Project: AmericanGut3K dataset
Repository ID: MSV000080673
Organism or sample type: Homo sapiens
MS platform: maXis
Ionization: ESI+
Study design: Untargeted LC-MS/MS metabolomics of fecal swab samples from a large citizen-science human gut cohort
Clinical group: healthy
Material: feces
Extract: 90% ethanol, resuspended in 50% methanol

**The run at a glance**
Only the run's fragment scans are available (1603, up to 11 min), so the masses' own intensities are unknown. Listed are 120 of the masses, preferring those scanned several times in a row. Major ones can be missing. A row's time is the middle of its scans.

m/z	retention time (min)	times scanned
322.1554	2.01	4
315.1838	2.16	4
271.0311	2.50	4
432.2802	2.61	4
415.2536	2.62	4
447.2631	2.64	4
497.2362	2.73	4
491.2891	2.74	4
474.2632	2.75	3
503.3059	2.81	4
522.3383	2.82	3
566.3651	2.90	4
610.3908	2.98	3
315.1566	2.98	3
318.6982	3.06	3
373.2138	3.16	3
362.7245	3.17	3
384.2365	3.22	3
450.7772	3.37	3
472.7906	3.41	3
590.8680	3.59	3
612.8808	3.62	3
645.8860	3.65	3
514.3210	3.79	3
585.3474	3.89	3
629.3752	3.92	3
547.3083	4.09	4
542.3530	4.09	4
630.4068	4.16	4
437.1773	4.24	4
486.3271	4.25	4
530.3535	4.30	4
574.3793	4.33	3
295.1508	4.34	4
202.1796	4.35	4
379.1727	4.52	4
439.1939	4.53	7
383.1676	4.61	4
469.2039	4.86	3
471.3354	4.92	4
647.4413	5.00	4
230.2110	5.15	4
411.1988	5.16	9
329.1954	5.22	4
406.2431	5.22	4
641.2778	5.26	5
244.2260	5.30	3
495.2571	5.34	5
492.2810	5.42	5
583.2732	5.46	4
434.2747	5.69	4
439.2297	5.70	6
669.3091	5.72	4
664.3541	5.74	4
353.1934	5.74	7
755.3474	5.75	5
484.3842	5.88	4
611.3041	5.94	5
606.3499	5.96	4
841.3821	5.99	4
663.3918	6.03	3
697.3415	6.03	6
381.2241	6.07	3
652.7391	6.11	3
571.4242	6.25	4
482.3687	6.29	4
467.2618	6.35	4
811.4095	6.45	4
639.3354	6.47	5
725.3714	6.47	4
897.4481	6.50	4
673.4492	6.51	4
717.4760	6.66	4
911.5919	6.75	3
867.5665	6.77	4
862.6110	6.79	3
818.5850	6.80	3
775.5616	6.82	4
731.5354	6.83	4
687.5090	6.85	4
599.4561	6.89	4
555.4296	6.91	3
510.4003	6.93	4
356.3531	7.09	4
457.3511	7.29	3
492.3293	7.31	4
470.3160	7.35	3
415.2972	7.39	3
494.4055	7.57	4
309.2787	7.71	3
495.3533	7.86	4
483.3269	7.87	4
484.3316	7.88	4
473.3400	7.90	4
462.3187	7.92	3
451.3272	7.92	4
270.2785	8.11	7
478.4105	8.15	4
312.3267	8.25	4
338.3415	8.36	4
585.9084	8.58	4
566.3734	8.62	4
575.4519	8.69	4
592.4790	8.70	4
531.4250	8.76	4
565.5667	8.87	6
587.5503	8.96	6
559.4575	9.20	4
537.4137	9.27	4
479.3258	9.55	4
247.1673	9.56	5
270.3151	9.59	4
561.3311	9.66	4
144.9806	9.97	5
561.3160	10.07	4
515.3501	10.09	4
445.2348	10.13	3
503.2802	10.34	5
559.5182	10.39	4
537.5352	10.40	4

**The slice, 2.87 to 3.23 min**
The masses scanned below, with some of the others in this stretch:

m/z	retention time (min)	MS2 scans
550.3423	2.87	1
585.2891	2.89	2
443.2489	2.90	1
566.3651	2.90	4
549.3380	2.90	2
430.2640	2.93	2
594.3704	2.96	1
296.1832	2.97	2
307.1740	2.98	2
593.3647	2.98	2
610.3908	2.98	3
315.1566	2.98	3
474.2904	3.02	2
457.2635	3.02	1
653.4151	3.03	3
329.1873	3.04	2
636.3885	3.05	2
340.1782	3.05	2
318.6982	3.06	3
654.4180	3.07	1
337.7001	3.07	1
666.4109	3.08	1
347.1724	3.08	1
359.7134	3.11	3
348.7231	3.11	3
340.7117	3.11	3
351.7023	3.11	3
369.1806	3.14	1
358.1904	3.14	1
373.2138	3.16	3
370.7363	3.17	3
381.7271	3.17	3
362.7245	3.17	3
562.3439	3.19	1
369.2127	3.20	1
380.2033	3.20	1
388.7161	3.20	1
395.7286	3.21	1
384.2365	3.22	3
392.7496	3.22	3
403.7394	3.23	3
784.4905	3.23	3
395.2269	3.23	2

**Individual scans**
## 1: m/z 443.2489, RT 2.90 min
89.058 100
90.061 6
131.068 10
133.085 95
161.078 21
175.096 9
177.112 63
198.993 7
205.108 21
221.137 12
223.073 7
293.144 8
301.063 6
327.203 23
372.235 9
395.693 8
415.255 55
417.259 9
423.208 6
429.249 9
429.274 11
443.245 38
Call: Likely formula C19H38O11 ([M+H]+, ion C19H39O11+). This scan alone may not settle the call.
Peak formulas, by exact mass: 133.085: C6H13O3+ | 175.096: C8H15O4+ | 177.112: C8H17O4+ | 221.137: C10H21O5+ | 327.203: C14H31O8+ | 415.255: C18H39O10+ (CO lost) | 443.245: C19H39O11+ (precursor)
Chance of each structure for C19H38O11 [M+H]+: O=C(O)CCOCCOCCOCCOCCOCCOCCOCCOCCO: 36% | COC(=O)COCCOCCOCCOCCOCCOCCOCCOCCO: 10% | something else: 54%

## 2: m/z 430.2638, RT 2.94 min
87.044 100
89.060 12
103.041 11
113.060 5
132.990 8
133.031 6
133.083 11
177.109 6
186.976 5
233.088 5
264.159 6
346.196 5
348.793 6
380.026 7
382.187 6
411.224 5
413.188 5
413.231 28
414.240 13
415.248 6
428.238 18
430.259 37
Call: Best ion formula, uncertain: C18H40NO10+. Another ion of the same compound would help confirm this.
Peak formulas, by exact mass: 87.044: C4H7O2+ | 89.060: C4H9O2+ | 113.060: C6H9O2+ | 430.259: C18H40NO10+ (precursor)

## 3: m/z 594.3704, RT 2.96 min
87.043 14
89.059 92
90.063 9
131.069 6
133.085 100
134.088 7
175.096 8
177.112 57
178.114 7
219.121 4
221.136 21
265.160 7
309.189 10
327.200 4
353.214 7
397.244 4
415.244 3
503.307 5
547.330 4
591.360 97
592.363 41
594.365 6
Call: Likely formula C25H52O14 ([M+NH4]+, ion C25H56NO14+).
Peak formulas, by exact mass: 87.043: C4H7O2+ | 89.059: C4H9O2+ | 133.085: C6H13O3+ | 175.096: C8H15O4+ | 177.112: C8H17O4+ | 219.121: C10H19O5+ | 221.136: C10H21O5+ | 265.160: C19H21O+ | 309.189: C14H29O7+ | 327.200: C14H31O8+ | 503.307: C22H47O12+ (C3H9NO2 lost) | 594.365: C25H56NO14+ (precursor)
Chance of each structure for C25H52O14 [M+NH4]+: OCCOCCOCCOCCOCCOCCOCCOCCOCCOCCOCCOCCOCO (in silico): 8% | OCCOCCOCCOCCOCCOCCOCCOCCOCCOCCOCCOCC(O)CO (in silico): 5% | something else: 87%

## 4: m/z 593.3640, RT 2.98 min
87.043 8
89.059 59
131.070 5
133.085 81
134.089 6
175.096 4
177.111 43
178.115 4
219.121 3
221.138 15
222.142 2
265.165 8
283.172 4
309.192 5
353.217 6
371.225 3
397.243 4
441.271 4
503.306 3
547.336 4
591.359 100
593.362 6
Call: Fragments with one fitting formula: 89.059 C4H9O2+, 87.043 C4H7O2+. No formula scored well. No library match.

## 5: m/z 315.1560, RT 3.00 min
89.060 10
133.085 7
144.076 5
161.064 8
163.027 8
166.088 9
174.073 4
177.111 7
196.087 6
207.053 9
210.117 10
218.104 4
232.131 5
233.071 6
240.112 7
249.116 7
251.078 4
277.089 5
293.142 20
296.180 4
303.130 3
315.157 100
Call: Fragments with one fitting formula: 144.076 C5H10N3O2+, 89.060 C4H9O2+. No formula scored well. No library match.

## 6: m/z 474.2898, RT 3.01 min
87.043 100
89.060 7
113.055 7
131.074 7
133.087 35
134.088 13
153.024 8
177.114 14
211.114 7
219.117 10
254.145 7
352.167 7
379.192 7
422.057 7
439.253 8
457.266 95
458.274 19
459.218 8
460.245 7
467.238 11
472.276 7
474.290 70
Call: Best ion formula, uncertain: C20H44NO11+. Another ion of the same compound would help confirm this.
Peak formulas, by exact mass: 87.043: C4H7O2+ | 89.060: C4H9O2+ | 133.087: C6H13O3+ | 177.114: C11H15NO+• | 219.117: C17H15+ | 439.253: C20H39O10+ (H2O + NH3 lost) | 457.266: C20H41O11+ (NH3 lost) | 474.290: C20H44NO11+ (precursor)

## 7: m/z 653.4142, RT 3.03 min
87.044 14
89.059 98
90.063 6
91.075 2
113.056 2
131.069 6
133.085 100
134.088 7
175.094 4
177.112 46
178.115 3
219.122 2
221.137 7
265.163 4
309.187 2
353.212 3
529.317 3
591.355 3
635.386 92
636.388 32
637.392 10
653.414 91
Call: Fragments with one fitting formula: 89.059 C4H9O2+, 87.044 C4H7O2+. No formula scored well. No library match.

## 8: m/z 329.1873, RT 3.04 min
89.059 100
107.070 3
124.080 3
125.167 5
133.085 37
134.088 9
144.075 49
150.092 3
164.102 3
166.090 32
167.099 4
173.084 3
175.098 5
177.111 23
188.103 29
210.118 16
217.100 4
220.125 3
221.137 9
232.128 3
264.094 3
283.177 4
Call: Best ion formula, uncertain: C19H25N2O3+. This scan alone may not settle the call. Some main peaks are unassigned, so the spectrum may be mixed.

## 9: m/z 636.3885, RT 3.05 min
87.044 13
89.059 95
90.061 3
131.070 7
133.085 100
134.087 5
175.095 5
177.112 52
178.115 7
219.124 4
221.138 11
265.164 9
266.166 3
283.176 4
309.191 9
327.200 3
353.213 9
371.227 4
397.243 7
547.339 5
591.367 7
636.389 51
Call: Fragments with one fitting formula: 89.059 C4H9O2+, 87.044 C4H7O2+. No formula scored well. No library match.

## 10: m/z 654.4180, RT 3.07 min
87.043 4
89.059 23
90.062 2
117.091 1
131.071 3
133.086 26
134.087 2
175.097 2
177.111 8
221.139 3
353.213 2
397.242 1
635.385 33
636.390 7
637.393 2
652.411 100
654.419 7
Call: [M+NH4]+ of C28H58O15; best candidate, uncertain: HO-PEG14-OH, OCCOCCOCCOCCOCCOCCOCCOCCOCCOCCOCCOCCOCCOCCO. What was isolated is the M+2 isotope of that ion.

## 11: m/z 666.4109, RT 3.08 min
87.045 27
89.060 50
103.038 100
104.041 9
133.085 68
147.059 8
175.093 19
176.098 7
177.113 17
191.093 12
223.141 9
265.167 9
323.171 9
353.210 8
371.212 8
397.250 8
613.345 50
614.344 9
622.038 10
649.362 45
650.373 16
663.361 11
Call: Fragments with one fitting formula: 89.060 C4H9O2+, 87.045 C4H7O2+. No formula scored well. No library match.

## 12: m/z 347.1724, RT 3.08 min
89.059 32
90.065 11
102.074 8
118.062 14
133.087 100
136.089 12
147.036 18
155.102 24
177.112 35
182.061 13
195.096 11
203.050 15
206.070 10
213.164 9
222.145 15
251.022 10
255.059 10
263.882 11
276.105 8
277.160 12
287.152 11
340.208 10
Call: Neutral losses: C2H4O2 to 287.152. Fragments with one fitting formula: 89.059 C4H9O2+. No formula scored well. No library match.

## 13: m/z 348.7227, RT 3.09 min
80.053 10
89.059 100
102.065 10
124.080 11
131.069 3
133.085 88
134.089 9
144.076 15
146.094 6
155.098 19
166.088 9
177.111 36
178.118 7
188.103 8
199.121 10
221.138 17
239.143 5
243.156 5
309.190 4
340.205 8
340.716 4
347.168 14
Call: Fragments with one fitting formula: 102.065 C3H8N3O+, 89.059 C4H9O2+. No formula scored well. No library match.

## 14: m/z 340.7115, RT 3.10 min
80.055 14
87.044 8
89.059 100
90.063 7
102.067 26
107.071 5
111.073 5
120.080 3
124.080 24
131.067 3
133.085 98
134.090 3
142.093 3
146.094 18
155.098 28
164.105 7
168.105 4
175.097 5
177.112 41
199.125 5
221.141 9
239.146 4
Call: Fragments with one fitting formula: 89.059 C4H9O2+, 87.044 C4H7O2+. No formula scored well. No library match.

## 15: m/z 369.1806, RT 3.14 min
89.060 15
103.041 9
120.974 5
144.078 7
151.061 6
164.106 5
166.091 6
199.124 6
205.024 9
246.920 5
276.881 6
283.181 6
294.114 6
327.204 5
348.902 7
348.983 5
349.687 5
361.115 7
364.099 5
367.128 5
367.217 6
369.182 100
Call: Likely formula C21H24N2O4 ([M+H]+, ion C21H25N2O4+).

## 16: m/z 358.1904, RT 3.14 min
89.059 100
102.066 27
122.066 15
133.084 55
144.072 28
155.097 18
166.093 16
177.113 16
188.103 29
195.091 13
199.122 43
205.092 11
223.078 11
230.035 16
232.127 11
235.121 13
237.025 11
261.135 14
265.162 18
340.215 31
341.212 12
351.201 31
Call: Fragments with one fitting formula: 89.059 C4H9O2+. No formula scored well. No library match.

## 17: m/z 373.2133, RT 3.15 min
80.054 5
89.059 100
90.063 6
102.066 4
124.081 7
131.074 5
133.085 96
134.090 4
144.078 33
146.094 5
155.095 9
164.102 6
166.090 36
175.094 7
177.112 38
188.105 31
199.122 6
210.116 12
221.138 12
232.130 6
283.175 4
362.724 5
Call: Likely magnesium adduct ion: MgC11H33N4O8+.

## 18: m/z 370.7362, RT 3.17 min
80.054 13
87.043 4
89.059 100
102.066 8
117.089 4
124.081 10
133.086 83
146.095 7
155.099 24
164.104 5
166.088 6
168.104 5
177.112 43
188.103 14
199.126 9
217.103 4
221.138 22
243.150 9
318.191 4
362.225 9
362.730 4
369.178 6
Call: Fragments with one fitting formula: 102.066 C3H8N3O+, 89.059 C4H9O2+. No formula scored well. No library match.

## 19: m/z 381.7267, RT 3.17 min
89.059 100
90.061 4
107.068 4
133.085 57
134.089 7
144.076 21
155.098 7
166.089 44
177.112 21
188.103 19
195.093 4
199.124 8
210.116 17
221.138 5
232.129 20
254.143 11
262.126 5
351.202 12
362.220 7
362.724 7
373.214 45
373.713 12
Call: Fragments with one fitting formula: 144.076 C5H10N3O2+, 89.059 C4H9O2+. No formula scored well. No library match.

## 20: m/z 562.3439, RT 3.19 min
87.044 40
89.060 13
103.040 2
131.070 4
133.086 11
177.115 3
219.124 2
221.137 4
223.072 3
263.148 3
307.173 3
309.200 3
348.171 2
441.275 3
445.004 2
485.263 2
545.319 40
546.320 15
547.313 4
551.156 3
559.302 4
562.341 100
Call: Likely formula C24H48O13 ([M+NH4]+, ion C24H52NO13+). This scan alone may not settle the call.
Peak formulas, by exact mass: 87.044: C4H7O2+ | 89.060: C4H9O2+ | 131.070: C6H11O3+ | 133.086: C6H13O3+ | 221.137: C10H21O5+ | 263.148: C12H23O6+ | 307.173: C14H27O7+ | 562.341: C24H52NO13+ (precursor)
Chance of each structure for C24H48O13 [M+NH4]+: CC(=O)OCCOCCOCCOCCOCCOCCOCCOCCOCCOCCOCCO (in silico): 11% | O=CCOCCOCCOCCOCCOCCOCCOCCOCCOCCOCCOCCO: 8% | COC(=O)CCOCCOCCOCCOCCOCCOCCOCCOCCOCCOCCO: 5% | something else: 76%

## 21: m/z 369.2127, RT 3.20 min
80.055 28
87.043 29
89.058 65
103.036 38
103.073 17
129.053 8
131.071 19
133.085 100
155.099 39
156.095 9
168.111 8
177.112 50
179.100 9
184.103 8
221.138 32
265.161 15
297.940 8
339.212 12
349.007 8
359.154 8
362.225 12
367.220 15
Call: Likely magnesium adduct ion: MgC15H36NO5Cl+.

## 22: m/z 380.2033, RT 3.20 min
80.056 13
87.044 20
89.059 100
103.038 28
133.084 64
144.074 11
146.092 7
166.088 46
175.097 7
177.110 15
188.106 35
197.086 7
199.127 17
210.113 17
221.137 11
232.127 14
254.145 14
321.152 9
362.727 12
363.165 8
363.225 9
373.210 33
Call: Likely magnesium adduct ion: MgC17H30N3O5+.

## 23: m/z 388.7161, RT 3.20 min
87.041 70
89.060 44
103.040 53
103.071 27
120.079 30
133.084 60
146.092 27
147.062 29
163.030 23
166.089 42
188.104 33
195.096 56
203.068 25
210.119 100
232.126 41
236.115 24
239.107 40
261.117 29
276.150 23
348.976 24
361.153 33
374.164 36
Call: Fragments with one fitting formula: 146.092 C5H12N3O2+, 89.060 C4H9O2+. No formula scored well. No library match.

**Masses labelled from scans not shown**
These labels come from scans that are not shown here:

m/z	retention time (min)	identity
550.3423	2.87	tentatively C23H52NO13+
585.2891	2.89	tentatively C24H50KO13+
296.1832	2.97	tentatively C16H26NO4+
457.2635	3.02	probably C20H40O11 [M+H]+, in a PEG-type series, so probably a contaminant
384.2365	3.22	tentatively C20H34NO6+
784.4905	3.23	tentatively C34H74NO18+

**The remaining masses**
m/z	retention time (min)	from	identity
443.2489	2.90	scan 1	probably C19H38O11 [M+H]+
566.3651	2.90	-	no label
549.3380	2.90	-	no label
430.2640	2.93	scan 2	tentatively C18H40NO10+
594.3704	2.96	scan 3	probably C25H52O14 [M+NH4]+
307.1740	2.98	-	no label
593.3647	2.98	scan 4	no label
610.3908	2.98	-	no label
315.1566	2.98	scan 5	no label
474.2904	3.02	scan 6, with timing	probably [M+NH4]+ of the molecule that gives 457.2635 (C20H40O11), in a PEG-type series, so probably a contaminant
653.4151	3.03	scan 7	no label
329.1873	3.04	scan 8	tentatively C19H25N2O3+ (the spectrum may be mixed)
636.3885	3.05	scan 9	no label
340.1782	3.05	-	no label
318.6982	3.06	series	likely an ethoxylated polymer, in a series with steps of C2H4O
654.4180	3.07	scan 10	perhaps an isotope peak of C28H62NO15+
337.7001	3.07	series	likely an ethoxylated polymer, in a series with steps of C2H4O
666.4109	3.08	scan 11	no label
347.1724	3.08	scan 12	no label
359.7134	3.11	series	likely an ethoxylated polymer, in a series with steps of C2H4O
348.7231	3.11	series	likely an ethoxylated polymer, in a series with steps of C2H4O
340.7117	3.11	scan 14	no label
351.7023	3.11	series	likely an ethoxylated polymer, in a series with steps of C2H4O
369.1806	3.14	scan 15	probably C21H24N2O4 [M+H]+
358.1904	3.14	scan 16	no label
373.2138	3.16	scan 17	probably a magnesium adduct ion
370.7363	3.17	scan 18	no label
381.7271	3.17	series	likely an ethoxylated polymer, in a series with steps of C2H4O
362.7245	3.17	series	likely an ethoxylated polymer, in a series with steps of C2H4O
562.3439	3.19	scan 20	probably C24H48O13 [M+NH4]+
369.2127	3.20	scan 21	probably a magnesium adduct ion, in a PEG-type series, so probably a contaminant
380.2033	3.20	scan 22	probably a magnesium adduct ion
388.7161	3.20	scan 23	no label
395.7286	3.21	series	likely an ethoxylated polymer, in a series with steps of C2H4O
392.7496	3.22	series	likely an ethoxylated polymer, in a series with steps of C2H4O
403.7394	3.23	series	likely an ethoxylated polymer, in a series with steps of C2H4O
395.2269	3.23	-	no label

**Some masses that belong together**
- At 3.02 min, 2 masses probably come from one molecule, C20H40O11, in a PEG-type series, so probably a contaminant: 457.2635 [M+H]+ and 474.2904 [M+NH4]+.